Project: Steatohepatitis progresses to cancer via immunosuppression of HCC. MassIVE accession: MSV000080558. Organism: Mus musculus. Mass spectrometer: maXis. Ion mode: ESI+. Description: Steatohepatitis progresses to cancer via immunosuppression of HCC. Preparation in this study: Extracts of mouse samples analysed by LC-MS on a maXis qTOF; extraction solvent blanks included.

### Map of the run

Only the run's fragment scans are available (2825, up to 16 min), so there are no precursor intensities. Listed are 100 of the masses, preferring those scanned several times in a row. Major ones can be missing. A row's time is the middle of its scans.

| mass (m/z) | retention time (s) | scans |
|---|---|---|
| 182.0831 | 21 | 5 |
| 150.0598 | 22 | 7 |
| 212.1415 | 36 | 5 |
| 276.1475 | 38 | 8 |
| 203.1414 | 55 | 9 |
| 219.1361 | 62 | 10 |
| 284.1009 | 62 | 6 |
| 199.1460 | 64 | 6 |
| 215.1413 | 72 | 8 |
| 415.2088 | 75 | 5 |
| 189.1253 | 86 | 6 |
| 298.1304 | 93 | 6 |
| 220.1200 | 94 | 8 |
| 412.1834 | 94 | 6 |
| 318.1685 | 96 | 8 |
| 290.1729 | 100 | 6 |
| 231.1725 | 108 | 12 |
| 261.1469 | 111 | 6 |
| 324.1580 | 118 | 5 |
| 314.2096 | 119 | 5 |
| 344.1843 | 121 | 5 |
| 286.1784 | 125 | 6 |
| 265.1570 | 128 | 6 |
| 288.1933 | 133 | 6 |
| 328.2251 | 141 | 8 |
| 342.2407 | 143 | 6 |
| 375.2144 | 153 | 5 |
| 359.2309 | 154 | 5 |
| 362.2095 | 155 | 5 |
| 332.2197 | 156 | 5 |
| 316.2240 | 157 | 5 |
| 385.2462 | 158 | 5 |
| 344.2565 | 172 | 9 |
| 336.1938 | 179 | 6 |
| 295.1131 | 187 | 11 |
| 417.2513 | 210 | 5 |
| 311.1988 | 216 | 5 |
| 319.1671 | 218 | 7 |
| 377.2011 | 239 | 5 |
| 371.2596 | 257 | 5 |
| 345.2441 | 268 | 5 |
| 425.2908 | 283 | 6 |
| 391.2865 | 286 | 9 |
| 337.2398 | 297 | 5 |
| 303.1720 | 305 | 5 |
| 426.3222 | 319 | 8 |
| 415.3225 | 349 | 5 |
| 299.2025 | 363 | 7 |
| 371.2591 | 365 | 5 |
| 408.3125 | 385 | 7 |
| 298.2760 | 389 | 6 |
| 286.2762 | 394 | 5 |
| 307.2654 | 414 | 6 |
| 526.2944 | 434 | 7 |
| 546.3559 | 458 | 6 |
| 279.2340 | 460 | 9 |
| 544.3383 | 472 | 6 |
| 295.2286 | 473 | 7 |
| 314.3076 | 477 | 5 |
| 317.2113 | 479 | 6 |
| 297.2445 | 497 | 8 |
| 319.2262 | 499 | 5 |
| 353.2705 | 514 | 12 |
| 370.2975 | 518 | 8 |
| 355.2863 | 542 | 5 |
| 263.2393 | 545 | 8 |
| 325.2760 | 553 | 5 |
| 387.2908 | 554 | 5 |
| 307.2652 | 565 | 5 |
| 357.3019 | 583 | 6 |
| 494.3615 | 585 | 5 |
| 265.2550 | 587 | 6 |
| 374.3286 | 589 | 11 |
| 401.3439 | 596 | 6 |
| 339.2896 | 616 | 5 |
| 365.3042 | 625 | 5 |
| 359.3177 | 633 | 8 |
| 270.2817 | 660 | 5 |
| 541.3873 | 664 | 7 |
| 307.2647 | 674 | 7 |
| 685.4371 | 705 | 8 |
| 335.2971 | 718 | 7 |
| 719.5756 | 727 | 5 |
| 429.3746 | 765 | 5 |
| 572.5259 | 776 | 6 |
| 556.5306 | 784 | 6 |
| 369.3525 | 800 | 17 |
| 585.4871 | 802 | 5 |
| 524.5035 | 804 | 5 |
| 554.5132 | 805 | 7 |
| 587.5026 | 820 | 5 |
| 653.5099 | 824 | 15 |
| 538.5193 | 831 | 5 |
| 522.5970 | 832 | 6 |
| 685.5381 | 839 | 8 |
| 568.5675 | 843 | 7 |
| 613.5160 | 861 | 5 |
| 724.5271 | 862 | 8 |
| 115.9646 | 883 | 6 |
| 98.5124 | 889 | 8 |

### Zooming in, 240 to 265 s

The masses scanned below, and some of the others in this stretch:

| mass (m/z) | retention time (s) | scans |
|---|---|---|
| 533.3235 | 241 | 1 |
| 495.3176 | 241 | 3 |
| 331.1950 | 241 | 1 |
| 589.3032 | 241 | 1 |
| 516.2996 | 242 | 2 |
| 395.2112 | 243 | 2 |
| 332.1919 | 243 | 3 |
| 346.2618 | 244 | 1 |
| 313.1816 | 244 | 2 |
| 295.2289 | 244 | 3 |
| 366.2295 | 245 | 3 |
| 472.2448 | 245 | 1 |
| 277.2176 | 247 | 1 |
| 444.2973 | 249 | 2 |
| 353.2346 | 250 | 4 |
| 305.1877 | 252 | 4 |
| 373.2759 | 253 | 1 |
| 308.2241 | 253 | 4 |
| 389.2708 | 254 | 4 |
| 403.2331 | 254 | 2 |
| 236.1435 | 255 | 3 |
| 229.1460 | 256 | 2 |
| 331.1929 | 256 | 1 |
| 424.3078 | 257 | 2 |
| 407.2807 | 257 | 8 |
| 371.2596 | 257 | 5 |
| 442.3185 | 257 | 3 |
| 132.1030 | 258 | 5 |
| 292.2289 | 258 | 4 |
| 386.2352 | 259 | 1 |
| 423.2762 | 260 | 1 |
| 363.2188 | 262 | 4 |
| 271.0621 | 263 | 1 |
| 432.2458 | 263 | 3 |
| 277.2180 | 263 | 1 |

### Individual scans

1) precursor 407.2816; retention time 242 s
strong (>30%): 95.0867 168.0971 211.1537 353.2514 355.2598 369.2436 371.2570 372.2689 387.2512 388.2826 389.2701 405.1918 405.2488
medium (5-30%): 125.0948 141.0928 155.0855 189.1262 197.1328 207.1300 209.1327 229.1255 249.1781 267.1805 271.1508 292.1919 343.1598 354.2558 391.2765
Tentative composition C24H39O5+.

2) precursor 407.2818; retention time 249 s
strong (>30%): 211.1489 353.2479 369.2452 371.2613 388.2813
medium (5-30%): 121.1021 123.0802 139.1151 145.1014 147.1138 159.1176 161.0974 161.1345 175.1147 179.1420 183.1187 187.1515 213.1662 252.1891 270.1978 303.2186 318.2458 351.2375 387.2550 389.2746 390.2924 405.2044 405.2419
Precursor loses H2O to 389.2746, 2 H2O to 371.2613, 3 H2O to 353.2479.

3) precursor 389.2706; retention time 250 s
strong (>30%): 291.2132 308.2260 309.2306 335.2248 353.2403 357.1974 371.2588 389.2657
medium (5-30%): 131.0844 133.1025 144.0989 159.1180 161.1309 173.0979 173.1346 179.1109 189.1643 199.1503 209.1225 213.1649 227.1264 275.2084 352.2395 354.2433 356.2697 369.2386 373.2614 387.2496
Composition C24H37O4+; not identified further. A better scan would help confirm this.

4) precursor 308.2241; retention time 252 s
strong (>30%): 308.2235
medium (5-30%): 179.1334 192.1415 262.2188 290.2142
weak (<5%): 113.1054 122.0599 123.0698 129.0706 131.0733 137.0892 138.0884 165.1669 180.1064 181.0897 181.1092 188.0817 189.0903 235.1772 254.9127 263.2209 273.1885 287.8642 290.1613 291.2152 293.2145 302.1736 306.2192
Tentative composition C18H30NO3+.
Assigned peaks: 122.0599 C7H8NO+ (C11H22O2 lost); 129.0706 C10H9+; 192.1415 C12H18NO+ (C6H12O2 lost); 262.2188 C17H28NO+ (CH2O2 lost); 273.1885 C18H25O2+ (H2O + NH3 lost); 290.2142 C18H28NO2+ (H2O lost); 308.2235 C18H30NO3+ (precursor)
Chance of each structure for C18H29NO3 [M+H]+: O=C(O)CC1(CN2CC3(CCCCC3)CC2=O)CCCCC1: 0.38; none of these: 0.62

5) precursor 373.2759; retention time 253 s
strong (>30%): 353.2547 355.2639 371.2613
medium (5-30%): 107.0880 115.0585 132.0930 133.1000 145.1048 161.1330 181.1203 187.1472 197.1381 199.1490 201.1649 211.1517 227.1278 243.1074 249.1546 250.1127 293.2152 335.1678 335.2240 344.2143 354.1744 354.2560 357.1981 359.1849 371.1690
Tentative composition C24H37O3+.

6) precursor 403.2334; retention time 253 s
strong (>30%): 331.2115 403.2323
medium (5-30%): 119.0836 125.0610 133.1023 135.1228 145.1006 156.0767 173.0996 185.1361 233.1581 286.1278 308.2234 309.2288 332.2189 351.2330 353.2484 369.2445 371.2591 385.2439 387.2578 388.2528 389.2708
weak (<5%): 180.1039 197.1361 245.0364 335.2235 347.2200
Tentative composition C18H36NaO8+. This ion alone may not settle the call.

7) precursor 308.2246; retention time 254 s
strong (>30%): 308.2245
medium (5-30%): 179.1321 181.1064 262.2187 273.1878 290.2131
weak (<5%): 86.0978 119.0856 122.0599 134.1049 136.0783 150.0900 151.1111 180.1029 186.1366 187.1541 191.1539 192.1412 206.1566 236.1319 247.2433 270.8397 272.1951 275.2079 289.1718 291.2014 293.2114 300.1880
Ion C18H30NO3+, likely [M+H]+ of C18H29NO3; structure open.
Assigned peaks: 86.0978 C5H12N+; 119.0856 C9H11+ (C9H19NO3 lost); 122.0599 C7H8NO+ (C11H22O2 lost); 136.0783 C8H10NO+ (C10H20O2 lost); 151.1111 C10H15O+ (C8H15NO2 lost); 180.1029 C10H14NO2+ (C8H16O lost); 192.1412 C12H18NO+ (C6H12O2 lost); 206.1566 C13H20NO+ (C5H10O2 lost); 236.1319 C13H18NO3+ (C5H12 lost); 262.2187 C17H28NO+ (CH2O2 lost); 273.1878 C18H25O2+ (H2O + NH3 lost); 290.2131 C18H28NO2+ (H2O lost); 308.2245 C18H30NO3+ (precursor)
Chance of each structure for C18H29NO3 [M+H]+: O=C(O)CC1(CN2CC3(CCCCC3)CC2=O)CCCCC1: 0.21; none of these: 0.79

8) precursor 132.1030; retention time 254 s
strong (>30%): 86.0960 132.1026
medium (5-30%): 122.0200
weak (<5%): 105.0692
Ion C6H14NO2+, likely [M+H]+ of C6H13NO2; structure open. Likely class: Carboxylic acids and derivatives.
Assigned peaks: 86.0960 C5H12N+ (CH2O2 lost); 132.1026 C6H14NO2+ (precursor)

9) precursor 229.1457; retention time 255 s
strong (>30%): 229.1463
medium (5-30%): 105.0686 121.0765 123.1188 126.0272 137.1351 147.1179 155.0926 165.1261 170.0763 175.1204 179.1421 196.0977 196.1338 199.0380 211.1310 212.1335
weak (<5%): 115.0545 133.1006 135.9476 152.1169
Composition C12H21O4+; not identified further. A better scan would help confirm this.

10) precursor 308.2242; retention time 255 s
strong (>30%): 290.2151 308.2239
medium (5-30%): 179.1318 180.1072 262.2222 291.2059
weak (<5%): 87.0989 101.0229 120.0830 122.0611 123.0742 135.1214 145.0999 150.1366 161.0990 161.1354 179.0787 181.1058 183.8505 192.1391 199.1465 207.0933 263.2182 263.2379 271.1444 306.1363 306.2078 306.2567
Tentative composition C18H30NO3+.

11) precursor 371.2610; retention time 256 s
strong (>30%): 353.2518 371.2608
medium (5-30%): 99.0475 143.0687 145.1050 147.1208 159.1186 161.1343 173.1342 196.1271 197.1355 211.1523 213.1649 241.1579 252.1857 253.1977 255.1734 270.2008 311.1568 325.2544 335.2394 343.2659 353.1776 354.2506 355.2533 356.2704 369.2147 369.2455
Tentative composition C24H35O3+. May be an in-source fragment.
Assigned peaks: 159.1186 C12H15+; 161.1343 C12H17+; 173.1342 C13H17+ (C11H18O3 lost); 197.1355 C15H17+ (C9H18O3 lost); 213.1649 C16H21+ (C8H14O3 lost); 241.1579 C17H21O+ (C7H14O2 lost); 253.1977 C19H25+ (C5H10O3 lost); 255.1734 C18H23O+ (C6H12O2 lost); 325.2544 C23H33O+ (CH2O2 lost); 335.2394 C24H31O+ (2 H2O lost); 343.2659 C23H35O2+ (CO lost); 353.2518 C24H33O2+ (H2O lost); 371.2608 C24H35O3+ (precursor)

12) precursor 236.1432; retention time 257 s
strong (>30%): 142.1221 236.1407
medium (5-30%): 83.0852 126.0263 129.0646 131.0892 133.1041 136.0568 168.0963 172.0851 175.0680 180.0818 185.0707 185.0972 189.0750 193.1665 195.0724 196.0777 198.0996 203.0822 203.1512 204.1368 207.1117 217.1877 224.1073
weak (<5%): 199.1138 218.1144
Precursor loses C4H8 to 180.0818. Small ions: 83.0852 C6H11+.

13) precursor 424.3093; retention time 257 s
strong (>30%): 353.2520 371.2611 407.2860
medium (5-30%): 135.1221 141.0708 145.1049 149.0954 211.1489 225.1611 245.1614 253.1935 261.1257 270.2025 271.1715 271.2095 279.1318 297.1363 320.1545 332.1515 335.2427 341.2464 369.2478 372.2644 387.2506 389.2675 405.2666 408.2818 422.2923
Tentative composition C24H42NO5+.
Assigned peaks: 141.0708 C11H9+; 149.0954 C10H13O+; 211.1489 C16H19+; 335.2427 C24H31O+; 341.2464 C23H33O2+; 353.2520 C24H33O2+; 371.2611 C24H35O3+ (2 H2O + NH3 lost); 389.2675 C24H37O4+ (H2O + NH3 lost); 407.2860 C24H39O5+ (NH3 lost)
Chance of each structure for C24H38O5 [M+NH4]+: 3-alpha-7-beta-12-keto, CC(CCC(=O)O)C1CCC2C3C(O)CC4CC(O)CCC4(C)C3CC(=O)C12C: 0.26; 7-Ketodeoxycholic acid, CC(CCC(=O)O)C1CCC2C3C(=O)CC4CC(O)CCC4(C)C3CC(O)C12C: 0.04; none of these: 0.70

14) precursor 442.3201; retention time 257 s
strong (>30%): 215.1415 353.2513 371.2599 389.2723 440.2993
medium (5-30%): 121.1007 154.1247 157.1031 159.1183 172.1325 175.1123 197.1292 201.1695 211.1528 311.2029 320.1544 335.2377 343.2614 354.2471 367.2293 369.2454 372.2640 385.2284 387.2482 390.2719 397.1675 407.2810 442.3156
Ion C24H44NO6+, likely [M+NH4]+ of C24H40O6; structure open. A better scan would help confirm this.
Assigned peaks: 121.1007 C9H13+; 154.1247 C9H16NO+; 157.1031 C12H13+; 159.1183 C12H15+; 172.1325 C9H18NO2+; 175.1123 C12H15O+; 311.2029 C21H27O2+; 343.2614 C23H35O2+; 353.2513 C24H33O2+; 354.2471 C23H32NO2+; 371.2599 C24H35O3+; 389.2723 C24H37O4+ (2 H2O + NH3 lost); 407.2810 C24H39O5+ (H2O + NH3 lost); 442.3156 C24H44NO6+ (precursor)
Chance of each structure for C24H40O6 [M+NH4]+: CC(CCC(=O)O)C1CCC2C3C(O)CC4CCC(O)C(O)C4(C)C3CC(O)C12C: 0.13; CC(CCC(=O)O)C1CCC2C3C(O)C(O)C4CC(O)CCC4(C)C3CC(O)C12C: 0.08; CC(CCC(=O)O)C1CCC2C3C(O)CC4C(O)CC(O)CC4(C)C3CC(O)C12C: 0.08; CC(CCC(=O)O)C1CCC2C3C(O)CC4(O)CC(O)CCC4(C)C3CC(O)C12C: 0.04; CC(CCC(=O)O)C1CCC2C3C(O)C(O)C4CCC(O)CC4(C)C3CC(O)C12C: 0.04; none of these: 0.63

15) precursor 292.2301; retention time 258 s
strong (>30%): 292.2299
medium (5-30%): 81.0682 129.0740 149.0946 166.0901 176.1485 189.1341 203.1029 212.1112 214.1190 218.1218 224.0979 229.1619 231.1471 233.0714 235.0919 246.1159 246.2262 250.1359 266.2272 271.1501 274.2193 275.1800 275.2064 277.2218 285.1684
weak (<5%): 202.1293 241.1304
Tentative composition C18H30NO2+. A better scan would help confirm this.

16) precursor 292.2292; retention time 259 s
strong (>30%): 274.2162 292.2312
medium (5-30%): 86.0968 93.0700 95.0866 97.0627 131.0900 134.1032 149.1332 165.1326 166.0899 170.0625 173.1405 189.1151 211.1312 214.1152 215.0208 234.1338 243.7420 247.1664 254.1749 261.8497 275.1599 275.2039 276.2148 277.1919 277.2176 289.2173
Tentative composition C18H30NO2+.

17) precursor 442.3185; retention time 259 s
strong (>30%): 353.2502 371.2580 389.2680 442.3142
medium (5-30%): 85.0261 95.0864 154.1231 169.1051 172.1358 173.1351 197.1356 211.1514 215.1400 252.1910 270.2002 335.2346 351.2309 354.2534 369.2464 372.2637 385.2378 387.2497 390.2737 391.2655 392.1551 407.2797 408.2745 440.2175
Tentative composition C24H44NO6+. Likely class: Steroids and steroid derivatives.
Assigned peaks: 95.0864 C7H11+; 154.1231 C9H16NO+; 172.1358 C9H18NO2+; 173.1351 C13H17+; 197.1356 C15H17+; 211.1514 C16H19+; 353.2502 C24H33O2+; 371.2580 C24H35O3+; 389.2680 C24H37O4+ (2 H2O + NH3 lost); 407.2797 C24H39O5+ (H2O + NH3 lost); 408.2745 C23H38NO5+; 442.3142 C24H44NO6+ (precursor)

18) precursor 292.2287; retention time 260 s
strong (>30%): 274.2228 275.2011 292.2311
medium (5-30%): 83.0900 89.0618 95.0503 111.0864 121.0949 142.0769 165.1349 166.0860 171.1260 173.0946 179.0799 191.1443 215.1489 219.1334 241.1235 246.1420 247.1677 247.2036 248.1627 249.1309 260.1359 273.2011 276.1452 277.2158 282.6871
Tentative composition C18H30NO2+.

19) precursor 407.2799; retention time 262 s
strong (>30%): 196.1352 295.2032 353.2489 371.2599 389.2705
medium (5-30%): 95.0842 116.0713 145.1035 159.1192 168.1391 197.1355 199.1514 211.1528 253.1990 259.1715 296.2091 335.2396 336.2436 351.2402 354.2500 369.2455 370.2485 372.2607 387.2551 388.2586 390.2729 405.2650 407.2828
[M+H]+ of C24H38O5; a weak lead is 3-Dehydrocholic acid, CC(CCC(=O)O)C1CCC2C3C(O)CC4CC(=O)CCC4(C)C3CC(O)C12C or something close to it.
Assigned peaks: 95.0842 C7H11+; 145.1035 C11H13+; 159.1192 C12H15+; 199.1514 C15H19+; 259.1715 C17H23O2+ (C7H16O3 lost); 335.2396 C24H31O+; 353.2489 C24H33O2+ (3 H2O lost); 371.2599 C24H35O3+ (2 H2O lost); 389.2705 C24H37O4+ (H2O lost); 407.2828 C24H39O5+ (precursor)
Chance of each structure for C24H38O5 [M+H]+: 3-Dehydrocholic acid, CC(CCC(=O)O)C1CCC2C3C(O)CC4CC(=O)CCC4(C)C3CC(O)C12C: 0.24; none of these: 0.76

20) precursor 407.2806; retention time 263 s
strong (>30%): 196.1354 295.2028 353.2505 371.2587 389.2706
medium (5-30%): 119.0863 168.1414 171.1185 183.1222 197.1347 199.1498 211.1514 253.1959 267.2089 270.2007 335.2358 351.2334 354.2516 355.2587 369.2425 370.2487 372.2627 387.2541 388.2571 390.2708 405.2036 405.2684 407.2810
[M+H]+ of C24H38O5; a weak lead is 7-Ketodeoxycholic acid, CC(CCC(=O)O)C1CCC2C3C(=O)CC4CC(O)CCC4(C)C3CC(O)C12C or something close to it. Likely class: Steroids and steroid derivatives.
Assigned peaks: 119.0863 C9H11+; 171.1185 C13H15+; 197.1347 C15H17+; 199.1498 C15H19+; 211.1514 C16H19+; 335.2358 C24H31O+; 353.2505 C24H33O2+ (3 H2O lost); 371.2587 C24H35O3+ (2 H2O lost); 389.2706 C24H37O4+ (H2O lost); 407.2810 C24H39O5+ (precursor)

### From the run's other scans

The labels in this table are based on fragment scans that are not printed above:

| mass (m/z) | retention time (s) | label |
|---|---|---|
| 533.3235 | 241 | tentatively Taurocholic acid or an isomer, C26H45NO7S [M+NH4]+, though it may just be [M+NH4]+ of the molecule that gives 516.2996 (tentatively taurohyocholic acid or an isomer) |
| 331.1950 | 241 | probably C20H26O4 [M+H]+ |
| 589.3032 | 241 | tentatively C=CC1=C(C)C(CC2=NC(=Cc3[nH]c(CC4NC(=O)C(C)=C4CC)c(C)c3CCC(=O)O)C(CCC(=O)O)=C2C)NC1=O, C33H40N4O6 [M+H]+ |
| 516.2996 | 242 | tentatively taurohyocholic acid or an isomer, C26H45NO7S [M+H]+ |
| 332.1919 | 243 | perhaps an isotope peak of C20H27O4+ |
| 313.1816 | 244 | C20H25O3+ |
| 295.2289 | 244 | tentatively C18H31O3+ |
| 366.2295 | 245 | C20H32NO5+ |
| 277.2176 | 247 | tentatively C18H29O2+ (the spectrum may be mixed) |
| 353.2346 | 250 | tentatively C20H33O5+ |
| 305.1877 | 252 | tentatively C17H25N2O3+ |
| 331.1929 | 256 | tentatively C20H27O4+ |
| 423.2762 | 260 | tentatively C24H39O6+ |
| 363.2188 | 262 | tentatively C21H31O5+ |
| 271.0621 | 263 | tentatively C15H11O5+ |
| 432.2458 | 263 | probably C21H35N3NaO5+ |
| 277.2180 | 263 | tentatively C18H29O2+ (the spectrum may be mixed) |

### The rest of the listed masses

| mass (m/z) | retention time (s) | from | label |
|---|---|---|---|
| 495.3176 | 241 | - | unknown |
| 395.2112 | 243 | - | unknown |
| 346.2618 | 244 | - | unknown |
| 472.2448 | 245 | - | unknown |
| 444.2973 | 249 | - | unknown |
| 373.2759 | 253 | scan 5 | tentatively C24H37O3+ |
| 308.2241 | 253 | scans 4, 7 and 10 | probably C18H29NO3 [M+H]+ |
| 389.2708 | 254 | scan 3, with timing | probably [M+H-2H2O]+ of the molecule that gives 442.3185 (C24H40O6) |
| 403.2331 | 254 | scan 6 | tentatively C18H36NaO8+ |
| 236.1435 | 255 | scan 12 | unknown |
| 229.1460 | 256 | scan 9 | probably C12H21O4+ |
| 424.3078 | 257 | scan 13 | tentatively C24H42NO5+ |
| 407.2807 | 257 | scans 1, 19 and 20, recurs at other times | tentatively 3-Dehydrocholic acid or an isomer, C24H38O5 [M+H]+ (perhaps background, or a peak's tail) |
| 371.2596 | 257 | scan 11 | tentatively C24H35O3+ |
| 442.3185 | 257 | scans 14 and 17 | probably C24H40O6 [M+NH4]+ |
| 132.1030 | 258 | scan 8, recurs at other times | probably C6H13NO2 [M+H]+ (perhaps background, or a peak's tail) |
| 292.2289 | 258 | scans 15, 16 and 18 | tentatively C18H30NO2+ |
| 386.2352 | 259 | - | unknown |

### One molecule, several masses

- At 257 s, 2 masses probably come from one molecule, C24H40O6: 442.3185 [M+NH4]+ and 389.2708 [M+H-2H2O]+.